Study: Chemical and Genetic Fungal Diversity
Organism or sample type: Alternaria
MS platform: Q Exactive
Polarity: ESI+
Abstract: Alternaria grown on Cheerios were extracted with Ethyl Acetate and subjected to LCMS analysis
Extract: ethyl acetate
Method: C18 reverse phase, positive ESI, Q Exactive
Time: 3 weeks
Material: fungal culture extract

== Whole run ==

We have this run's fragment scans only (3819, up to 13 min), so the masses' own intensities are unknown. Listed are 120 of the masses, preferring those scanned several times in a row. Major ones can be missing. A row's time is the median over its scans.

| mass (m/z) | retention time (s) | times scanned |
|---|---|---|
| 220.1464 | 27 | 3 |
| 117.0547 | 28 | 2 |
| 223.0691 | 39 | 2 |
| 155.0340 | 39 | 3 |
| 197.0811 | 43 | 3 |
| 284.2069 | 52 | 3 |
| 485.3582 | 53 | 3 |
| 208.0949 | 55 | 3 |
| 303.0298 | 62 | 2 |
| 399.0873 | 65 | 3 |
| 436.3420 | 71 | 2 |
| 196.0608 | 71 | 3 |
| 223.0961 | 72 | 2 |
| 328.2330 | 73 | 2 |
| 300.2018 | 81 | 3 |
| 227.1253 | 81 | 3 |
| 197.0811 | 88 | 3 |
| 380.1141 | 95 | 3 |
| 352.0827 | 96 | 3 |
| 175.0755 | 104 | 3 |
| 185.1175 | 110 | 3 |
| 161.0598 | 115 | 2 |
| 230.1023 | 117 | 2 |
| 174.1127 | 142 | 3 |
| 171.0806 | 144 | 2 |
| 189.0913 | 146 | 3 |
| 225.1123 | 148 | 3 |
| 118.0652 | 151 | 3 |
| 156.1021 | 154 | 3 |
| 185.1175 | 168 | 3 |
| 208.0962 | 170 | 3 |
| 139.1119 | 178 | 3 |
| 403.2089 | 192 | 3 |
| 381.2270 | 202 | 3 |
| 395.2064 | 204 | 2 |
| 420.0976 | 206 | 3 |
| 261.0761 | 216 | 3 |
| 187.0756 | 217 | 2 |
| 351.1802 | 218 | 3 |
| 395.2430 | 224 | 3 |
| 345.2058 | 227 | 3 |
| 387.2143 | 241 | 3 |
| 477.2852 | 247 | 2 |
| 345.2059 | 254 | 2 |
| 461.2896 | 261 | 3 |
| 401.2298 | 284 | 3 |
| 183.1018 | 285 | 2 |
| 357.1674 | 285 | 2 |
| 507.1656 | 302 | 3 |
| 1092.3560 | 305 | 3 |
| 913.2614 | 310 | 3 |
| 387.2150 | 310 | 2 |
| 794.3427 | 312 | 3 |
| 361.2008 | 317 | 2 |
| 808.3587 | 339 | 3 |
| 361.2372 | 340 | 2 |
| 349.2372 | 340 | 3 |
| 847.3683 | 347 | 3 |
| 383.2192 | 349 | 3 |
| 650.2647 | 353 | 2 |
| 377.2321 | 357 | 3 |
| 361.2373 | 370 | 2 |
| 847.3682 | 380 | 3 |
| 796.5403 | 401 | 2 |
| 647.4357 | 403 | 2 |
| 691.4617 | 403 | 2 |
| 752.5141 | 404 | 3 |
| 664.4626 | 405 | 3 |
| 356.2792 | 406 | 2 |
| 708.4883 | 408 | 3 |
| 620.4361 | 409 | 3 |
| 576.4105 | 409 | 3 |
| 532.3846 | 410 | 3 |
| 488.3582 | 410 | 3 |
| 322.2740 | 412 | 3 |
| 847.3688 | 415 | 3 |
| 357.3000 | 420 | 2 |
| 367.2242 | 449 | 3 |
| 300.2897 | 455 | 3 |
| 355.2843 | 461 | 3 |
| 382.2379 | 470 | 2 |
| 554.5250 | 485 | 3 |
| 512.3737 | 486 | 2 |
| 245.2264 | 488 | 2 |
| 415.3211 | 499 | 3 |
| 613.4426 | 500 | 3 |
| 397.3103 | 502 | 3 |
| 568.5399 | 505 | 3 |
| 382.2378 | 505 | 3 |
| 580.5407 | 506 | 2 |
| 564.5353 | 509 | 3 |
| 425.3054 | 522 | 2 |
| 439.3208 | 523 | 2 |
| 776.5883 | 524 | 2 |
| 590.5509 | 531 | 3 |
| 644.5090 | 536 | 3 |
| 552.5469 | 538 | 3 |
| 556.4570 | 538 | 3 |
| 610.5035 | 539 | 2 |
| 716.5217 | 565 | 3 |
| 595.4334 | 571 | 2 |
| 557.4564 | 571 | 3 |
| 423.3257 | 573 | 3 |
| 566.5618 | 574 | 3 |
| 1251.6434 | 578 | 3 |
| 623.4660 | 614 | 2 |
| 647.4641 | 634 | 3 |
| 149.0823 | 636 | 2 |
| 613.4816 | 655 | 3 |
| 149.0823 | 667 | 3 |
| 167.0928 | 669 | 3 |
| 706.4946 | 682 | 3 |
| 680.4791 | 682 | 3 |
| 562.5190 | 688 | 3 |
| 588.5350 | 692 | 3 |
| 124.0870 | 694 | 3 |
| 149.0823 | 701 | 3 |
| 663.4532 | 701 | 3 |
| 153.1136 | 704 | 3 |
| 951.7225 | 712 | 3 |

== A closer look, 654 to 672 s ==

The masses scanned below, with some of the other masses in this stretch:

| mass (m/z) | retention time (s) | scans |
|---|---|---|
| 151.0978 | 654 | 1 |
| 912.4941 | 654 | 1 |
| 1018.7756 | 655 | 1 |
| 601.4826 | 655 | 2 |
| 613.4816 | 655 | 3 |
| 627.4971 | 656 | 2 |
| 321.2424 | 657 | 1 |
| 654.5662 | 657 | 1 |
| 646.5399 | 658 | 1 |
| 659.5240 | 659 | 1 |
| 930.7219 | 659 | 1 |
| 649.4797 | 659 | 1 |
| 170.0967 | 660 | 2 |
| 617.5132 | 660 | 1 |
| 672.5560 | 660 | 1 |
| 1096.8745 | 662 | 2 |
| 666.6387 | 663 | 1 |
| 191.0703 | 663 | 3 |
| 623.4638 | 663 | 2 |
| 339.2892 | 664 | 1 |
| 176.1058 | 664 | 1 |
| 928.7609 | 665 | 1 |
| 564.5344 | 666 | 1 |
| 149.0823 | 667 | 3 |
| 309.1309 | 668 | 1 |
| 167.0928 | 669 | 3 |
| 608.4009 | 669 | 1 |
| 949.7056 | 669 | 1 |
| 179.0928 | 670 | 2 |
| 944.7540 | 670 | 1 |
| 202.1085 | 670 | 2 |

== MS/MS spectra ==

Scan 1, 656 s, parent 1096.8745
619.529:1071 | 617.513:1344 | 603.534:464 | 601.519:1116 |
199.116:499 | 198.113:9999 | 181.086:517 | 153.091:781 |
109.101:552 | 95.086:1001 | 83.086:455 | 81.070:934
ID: Fragments with one fitting formula: 109.101 C8H13+, 95.086 C7H11+, 81.070 C6H9+.

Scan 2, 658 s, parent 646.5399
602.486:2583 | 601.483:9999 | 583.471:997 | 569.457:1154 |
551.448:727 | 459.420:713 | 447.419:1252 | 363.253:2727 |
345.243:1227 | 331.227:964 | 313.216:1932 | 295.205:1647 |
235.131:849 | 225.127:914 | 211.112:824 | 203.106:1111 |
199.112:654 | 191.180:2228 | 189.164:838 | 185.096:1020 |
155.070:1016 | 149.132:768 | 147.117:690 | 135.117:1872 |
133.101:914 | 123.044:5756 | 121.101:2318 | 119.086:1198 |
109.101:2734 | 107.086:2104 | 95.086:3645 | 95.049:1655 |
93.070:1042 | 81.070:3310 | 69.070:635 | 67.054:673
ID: Ion formula probably C40H72NO5+.
Annotated peaks:
601.483 = C38H65O5+ (loss of C2H7N)
583.471 = C38H63O4+
569.457 = C37H61O4+
551.448 = C37H59O3+
459.420 = C31H55O2+
447.419 = C30H55O2+
363.253 = C22H35O4+
345.243 = C22H33O3+
331.227 = C21H31O3+
313.216 = C21H29O2+
295.205 = C21H27O+
225.127 = C16H17O+
211.112 = C15H15O+
203.106 = C13H15O2+
199.112 = C14H15O+
191.180 = C14H23+
189.164 = C14H21+
185.096 = C13H13O+
155.070 = C8H11O3+
149.132 = C11H17+
147.117 = C11H15+
135.117 = C10H15+
133.101 = C10H13+
123.044 = C7H7O2+
119.086 = C9H11+
109.101 = C8H13+
107.086 = C8H11+
95.086 = C7H11+
95.049 = C6H7O+
93.070 = C7H9+
81.070 = C6H9+
69.070 = C5H9+
67.054 = C5H7+

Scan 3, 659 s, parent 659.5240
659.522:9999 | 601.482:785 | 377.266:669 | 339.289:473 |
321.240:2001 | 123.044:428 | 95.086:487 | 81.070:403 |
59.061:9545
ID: Ion formula probably C39H72NaO6+. A better scan would help confirm this.

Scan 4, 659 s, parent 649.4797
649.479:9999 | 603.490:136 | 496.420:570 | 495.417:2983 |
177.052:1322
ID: Ion formula probably C37H70KO6+. This ion alone may not settle the call.
Annotated peaks:
649.479 = precursor
495.417 = C29H60KO3+

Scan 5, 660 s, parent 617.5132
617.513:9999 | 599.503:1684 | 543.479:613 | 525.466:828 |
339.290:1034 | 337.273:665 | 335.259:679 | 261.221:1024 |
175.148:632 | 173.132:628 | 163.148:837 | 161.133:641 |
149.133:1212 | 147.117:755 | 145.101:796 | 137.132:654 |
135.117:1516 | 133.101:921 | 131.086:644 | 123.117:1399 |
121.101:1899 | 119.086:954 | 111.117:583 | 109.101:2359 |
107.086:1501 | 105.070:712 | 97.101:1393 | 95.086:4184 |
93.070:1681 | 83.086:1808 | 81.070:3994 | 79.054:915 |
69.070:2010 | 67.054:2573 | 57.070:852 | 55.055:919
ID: Ion formula probably C39H69O5+.
Annotated peaks:
617.513 = precursor
599.503 = C39H67O4+ (loss of H2O)
543.479 = C36H63O3+ (loss of C3H6O2)
525.466 = C36H61O2+ (loss of C3H8O3)
339.290 = C21H39O3+
337.273 = C21H37O3+
335.259 = C21H35O3+
261.221 = C18H29O+
175.148 = C13H19+
173.132 = C13H17+
163.148 = C12H19+
161.133 = C12H17+
149.133 = C11H17+
147.117 = C11H15+
145.101 = C11H13+
137.132 = C10H17+
135.117 = C10H15+
133.101 = C10H13+
131.086 = C10H11+
123.117 = C9H15+
119.086 = C9H11+
111.117 = C8H15+
109.101 = C8H13+
107.086 = C8H11+
105.070 = C8H9+
97.101 = C7H13+
95.086 = C7H11+
93.070 = C7H9+
83.086 = C6H11+
81.070 = C6H9+
79.054 = C6H7+
69.070 = C5H9+
67.054 = C5H7+
57.070 = C4H9+
55.055 = C4H7+

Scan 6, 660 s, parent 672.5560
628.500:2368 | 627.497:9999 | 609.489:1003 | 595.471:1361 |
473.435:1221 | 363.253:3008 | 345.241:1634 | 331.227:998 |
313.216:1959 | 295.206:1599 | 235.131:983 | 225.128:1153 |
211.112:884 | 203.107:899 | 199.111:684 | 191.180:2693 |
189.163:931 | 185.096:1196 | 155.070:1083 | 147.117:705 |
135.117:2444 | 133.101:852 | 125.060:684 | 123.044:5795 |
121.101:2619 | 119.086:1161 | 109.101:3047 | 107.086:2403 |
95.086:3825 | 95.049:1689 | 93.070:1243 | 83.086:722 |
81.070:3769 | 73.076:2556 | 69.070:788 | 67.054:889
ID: Ion formula probably C42H74NO5+.
Annotated peaks:
627.497 = C40H67O5+ (loss of C2H7N)
609.489 = C40H65O4+
595.471 = C39H63O4+
473.435 = C32H57O2+
363.253 = C22H35O4+
331.227 = C21H31O3+
313.216 = C21H29O2+
295.206 = C21H27O+
225.128 = C16H17O+
211.112 = C15H15O+
203.107 = C13H15O2+
199.111 = C14H15O+
191.180 = C14H23+
189.163 = C14H21+
185.096 = C13H13O+
155.070 = C8H11O3+
147.117 = C11H15+
135.117 = C10H15+
133.101 = C10H13+
125.060 = C7H9O2+
123.044 = C7H7O2+
119.086 = C9H11+
109.101 = C8H13+
107.086 = C8H11+
95.086 = C7H11+
95.049 = C6H7O+
93.070 = C7H9+
83.086 = C6H11+
81.070 = C6H9+
69.070 = C5H9+
67.054 = C5H7+

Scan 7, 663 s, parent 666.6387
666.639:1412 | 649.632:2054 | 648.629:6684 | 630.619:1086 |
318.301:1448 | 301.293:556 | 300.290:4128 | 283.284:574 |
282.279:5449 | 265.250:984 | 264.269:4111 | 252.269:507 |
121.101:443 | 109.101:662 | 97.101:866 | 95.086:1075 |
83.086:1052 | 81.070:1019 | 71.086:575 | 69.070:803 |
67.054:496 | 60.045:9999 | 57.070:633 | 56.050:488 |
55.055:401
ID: Tentatively the lipid Cer 42:1;O3 (C42H83NO4, [M+H]+).
Annotated peaks:
666.639 = precursor
648.629 = C42H82NO3+ (loss of H2O)
630.619 = C42H80NO2+ (loss of 2 H2O)
318.301 = C18H40NO3+
300.290 = C18H38NO2+
282.279 = C18H36NO+
264.269 = C18H34N+
252.269 = C17H34N+
109.101 = C8H13+
97.101 = C7H13+
95.086 = C7H11+
83.086 = C6H11+
81.070 = C6H9+
71.086 = C5H11+
69.070 = C5H9+
67.054 = C5H7+
60.045 = C2H6NO+
57.070 = C4H9+
56.050 = C3H6N+
55.055 = C4H7+

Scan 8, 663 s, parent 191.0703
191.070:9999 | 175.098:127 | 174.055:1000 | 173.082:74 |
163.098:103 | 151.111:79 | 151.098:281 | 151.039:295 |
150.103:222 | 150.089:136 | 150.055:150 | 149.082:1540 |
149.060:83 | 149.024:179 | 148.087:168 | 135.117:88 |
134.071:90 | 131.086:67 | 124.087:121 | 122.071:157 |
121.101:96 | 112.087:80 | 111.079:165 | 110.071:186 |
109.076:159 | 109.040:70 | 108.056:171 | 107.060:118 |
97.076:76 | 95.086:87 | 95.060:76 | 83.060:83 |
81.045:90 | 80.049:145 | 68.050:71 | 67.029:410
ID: Ion formula probably C11H11O3+. This ion alone may not settle the call.

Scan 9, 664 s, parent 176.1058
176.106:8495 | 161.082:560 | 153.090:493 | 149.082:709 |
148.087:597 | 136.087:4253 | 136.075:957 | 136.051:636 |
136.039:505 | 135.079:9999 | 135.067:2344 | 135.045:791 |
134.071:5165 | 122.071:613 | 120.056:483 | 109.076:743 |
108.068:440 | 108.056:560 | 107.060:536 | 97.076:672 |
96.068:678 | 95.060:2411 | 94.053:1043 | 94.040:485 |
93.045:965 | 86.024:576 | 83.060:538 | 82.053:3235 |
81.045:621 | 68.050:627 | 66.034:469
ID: Fragments with one fitting formula: 161.082 C8H9N4+, 149.082 C7H9N4+, 148.087 C8H10N3+, 136.087 C7H10N3+, 135.067 C6H7N4+, 134.071 C7H8N3+, 122.071 C6H8N3+, 109.076 C6H9N2+, 108.056 C5H6N3+, 107.060 C6H7N2+, 68.050 C4H6N+.

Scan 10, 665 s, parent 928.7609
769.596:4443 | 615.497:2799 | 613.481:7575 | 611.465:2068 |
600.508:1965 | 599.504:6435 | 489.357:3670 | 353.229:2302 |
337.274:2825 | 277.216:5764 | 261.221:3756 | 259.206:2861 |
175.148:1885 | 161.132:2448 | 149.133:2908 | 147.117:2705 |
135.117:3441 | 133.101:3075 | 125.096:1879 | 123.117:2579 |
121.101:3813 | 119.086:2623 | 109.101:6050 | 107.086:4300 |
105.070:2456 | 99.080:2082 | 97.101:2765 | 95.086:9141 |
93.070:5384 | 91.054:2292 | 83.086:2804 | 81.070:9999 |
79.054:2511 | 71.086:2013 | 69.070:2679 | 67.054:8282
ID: Ion formula probably C57H102NO8+.
Annotated peaks:
769.596 = C48H81O7+
615.497 = C39H67O5+
613.481 = C39H65O5+
611.465 = C39H63O5+
599.504 = C39H67O4+
489.357 = C30H49O5+
337.274 = C21H37O3+
277.216 = C18H29O2+
261.221 = C18H29O+
259.206 = C18H27O+
175.148 = C13H19+
161.132 = C12H17+
149.133 = C11H17+
147.117 = C11H15+
135.117 = C10H15+
133.101 = C10H13+
125.096 = C8H13O+
123.117 = C9H15+
119.086 = C9H11+
109.101 = C8H13+
107.086 = C8H11+
105.070 = C8H9+
99.080 = C6H11O+
97.101 = C7H13+
95.086 = C7H11+
93.070 = C7H9+
91.054 = C7H7+
83.086 = C6H11+
81.070 = C6H9+
79.054 = C6H7+
71.086 = C5H11+
69.070 = C5H9+
67.054 = C5H7+

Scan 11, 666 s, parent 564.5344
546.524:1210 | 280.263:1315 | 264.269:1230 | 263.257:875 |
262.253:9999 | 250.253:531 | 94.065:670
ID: Tentatively the lipid Cer 36:2;O2 (C36H69NO3, [M+H]+).
Annotated peaks:
546.524 = C36H68NO2+ (loss of H2O)
280.263 = C18H34NO+
264.269 = C18H34N+
262.253 = C18H32N+
250.253 = C17H32N+
94.065 = C6H8N+

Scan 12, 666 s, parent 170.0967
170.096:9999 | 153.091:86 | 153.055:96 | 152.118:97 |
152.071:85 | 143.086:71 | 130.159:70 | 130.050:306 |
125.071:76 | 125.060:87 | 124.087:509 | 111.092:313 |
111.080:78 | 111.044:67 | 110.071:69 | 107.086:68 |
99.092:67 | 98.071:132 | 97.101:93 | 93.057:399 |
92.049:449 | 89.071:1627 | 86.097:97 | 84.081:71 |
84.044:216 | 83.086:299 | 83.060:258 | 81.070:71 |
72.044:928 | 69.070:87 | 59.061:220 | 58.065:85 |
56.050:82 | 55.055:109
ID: Ion formula probably C12H12N+.

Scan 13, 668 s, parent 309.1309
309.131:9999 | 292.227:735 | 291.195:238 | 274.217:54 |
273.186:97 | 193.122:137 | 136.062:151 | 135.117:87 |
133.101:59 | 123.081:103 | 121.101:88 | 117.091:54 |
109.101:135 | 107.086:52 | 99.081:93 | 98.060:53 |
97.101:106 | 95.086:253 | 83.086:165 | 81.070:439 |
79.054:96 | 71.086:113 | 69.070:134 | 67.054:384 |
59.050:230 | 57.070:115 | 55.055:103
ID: Likely formula C14H22O6 ([M+Na]+, ion C14H22NaO6+).
Annotated peaks:
309.131 = precursor
193.122 = C12H17O2+
135.117 = C10H15+
133.101 = C10H13+
123.081 = C8H11O+
117.091 = C6H13O2+
109.101 = C8H13+
107.086 = C8H11+
99.081 = C6H11O+
97.101 = C7H13+
95.086 = C7H11+
83.086 = C6H11+
81.070 = C6H9+
79.054 = C6H7+
71.086 = C5H11+
69.070 = C5H9+
67.054 = C5H7+
59.050 = C3H7O+
57.070 = C4H9+
55.055 = C4H7+

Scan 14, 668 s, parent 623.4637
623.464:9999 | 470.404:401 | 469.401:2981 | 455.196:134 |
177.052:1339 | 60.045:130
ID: Ion formula probably C38H64NaO5+. This ion alone may not settle the call.
Annotated peaks:
623.464 = precursor
469.401 = C30H54NaO2+
177.052 = C8H10NaO3+

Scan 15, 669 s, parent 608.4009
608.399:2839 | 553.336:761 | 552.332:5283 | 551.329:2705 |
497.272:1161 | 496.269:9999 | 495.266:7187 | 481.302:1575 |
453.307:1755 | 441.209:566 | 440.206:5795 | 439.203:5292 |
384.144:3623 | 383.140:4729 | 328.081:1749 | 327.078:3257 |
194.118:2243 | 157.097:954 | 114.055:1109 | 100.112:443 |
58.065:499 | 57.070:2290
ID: The ion is C31H54N5O7+. A better scan would help confirm this.

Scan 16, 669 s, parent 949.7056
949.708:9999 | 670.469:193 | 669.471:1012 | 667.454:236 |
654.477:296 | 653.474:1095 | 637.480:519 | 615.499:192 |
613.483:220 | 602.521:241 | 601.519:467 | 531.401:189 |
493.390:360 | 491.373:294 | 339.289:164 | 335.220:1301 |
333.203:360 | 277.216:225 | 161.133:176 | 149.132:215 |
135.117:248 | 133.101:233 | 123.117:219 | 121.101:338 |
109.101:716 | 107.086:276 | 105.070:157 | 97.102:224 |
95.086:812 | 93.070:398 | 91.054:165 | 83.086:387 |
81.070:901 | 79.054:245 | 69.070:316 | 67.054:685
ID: Fragments with one fitting formula: 149.132 C11H17+, 135.117 C10H15+, 133.101 C10H13+, 123.117 C9H15+, 109.101 C8H13+, 107.086 C8H11+, 105.070 C8H9+, 97.102 C7H13+, 95.086 C7H11+, 93.070 C7H9+, 91.054 C7H7+, 83.086 C6H11+, 81.070 C6H9+, 79.054 C6H7+, 69.070 C5H9+, 67.054 C5H7+.

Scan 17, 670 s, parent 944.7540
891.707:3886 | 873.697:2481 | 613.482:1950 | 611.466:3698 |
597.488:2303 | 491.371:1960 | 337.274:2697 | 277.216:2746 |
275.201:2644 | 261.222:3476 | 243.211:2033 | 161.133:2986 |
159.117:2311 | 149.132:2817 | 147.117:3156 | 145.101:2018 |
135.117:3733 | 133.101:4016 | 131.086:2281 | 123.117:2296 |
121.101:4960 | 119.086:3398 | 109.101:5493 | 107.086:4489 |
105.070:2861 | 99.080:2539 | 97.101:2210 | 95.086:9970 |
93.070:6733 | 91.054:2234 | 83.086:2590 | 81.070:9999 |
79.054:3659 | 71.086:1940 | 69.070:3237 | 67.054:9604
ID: Fragments with one fitting formula: 161.133 C12H17+, 159.117 C12H15+, 149.132 C11H17+, 147.117 C11H15+, 145.101 C11H13+, 135.117 C10H15+, 133.101 C10H13+, 131.086 C10H11+, 123.117 C9H15+, 119.086 C9H11+, 109.101 C8H13+, 107.086 C8H11+, 105.070 C8H9+, 99.080 C6H11O+, 97.101 C7H13+, 95.086 C7H11+, 93.070 C7H9+, 91.054 C7H7+, 83.086 C6H11+, 81.070 C6H9+, 79.054 C6H7+, 71.086 C5H11+, 69.070 C5H9+, 67.054 C5H7+. Possible markers: 91.054 (benzyl or tropylium).

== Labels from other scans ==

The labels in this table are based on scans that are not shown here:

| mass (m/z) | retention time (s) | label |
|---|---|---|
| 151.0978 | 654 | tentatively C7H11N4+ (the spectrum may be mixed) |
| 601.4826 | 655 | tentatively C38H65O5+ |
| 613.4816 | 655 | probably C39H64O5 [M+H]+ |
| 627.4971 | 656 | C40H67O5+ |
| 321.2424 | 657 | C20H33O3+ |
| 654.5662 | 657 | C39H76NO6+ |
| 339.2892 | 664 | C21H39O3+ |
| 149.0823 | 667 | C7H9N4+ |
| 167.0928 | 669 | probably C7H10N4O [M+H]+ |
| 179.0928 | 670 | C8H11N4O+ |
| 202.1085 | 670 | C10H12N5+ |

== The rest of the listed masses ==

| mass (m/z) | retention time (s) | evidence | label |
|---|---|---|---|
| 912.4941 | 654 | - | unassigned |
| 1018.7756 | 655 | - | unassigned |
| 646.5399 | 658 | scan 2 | tentatively C40H72NO5+ |
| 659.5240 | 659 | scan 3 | tentatively C39H72NaO6+ |
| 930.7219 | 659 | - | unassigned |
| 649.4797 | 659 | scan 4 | tentatively C37H70KO6+ |
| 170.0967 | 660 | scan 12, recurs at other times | tentatively C12H12N+ (perhaps background, or a peak's tail) |
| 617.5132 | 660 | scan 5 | tentatively C39H69O5+ |
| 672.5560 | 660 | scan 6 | tentatively C42H74NO5+ |
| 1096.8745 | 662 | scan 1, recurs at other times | unassigned (perhaps background, or a peak's tail) |
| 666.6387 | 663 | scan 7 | tentatively Cer 42:1;O3, C42H83NO4 [M+H]+ |
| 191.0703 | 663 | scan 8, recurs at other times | tentatively C11H11O3+ (perhaps background, or a peak's tail) |
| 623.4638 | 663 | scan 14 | tentatively C38H64NaO5+ |
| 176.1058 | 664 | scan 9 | unassigned |
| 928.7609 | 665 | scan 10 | tentatively C57H102NO8+ |
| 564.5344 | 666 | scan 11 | tentatively Cer 36:2;O2, C36H69NO3 [M+H]+ |
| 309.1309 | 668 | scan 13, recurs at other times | probably C14H22O6 [M+Na]+ (perhaps background, or a peak's tail) |
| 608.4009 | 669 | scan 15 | probably C31H54N5O7+ |
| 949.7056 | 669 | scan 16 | unassigned |
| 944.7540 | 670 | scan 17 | unassigned |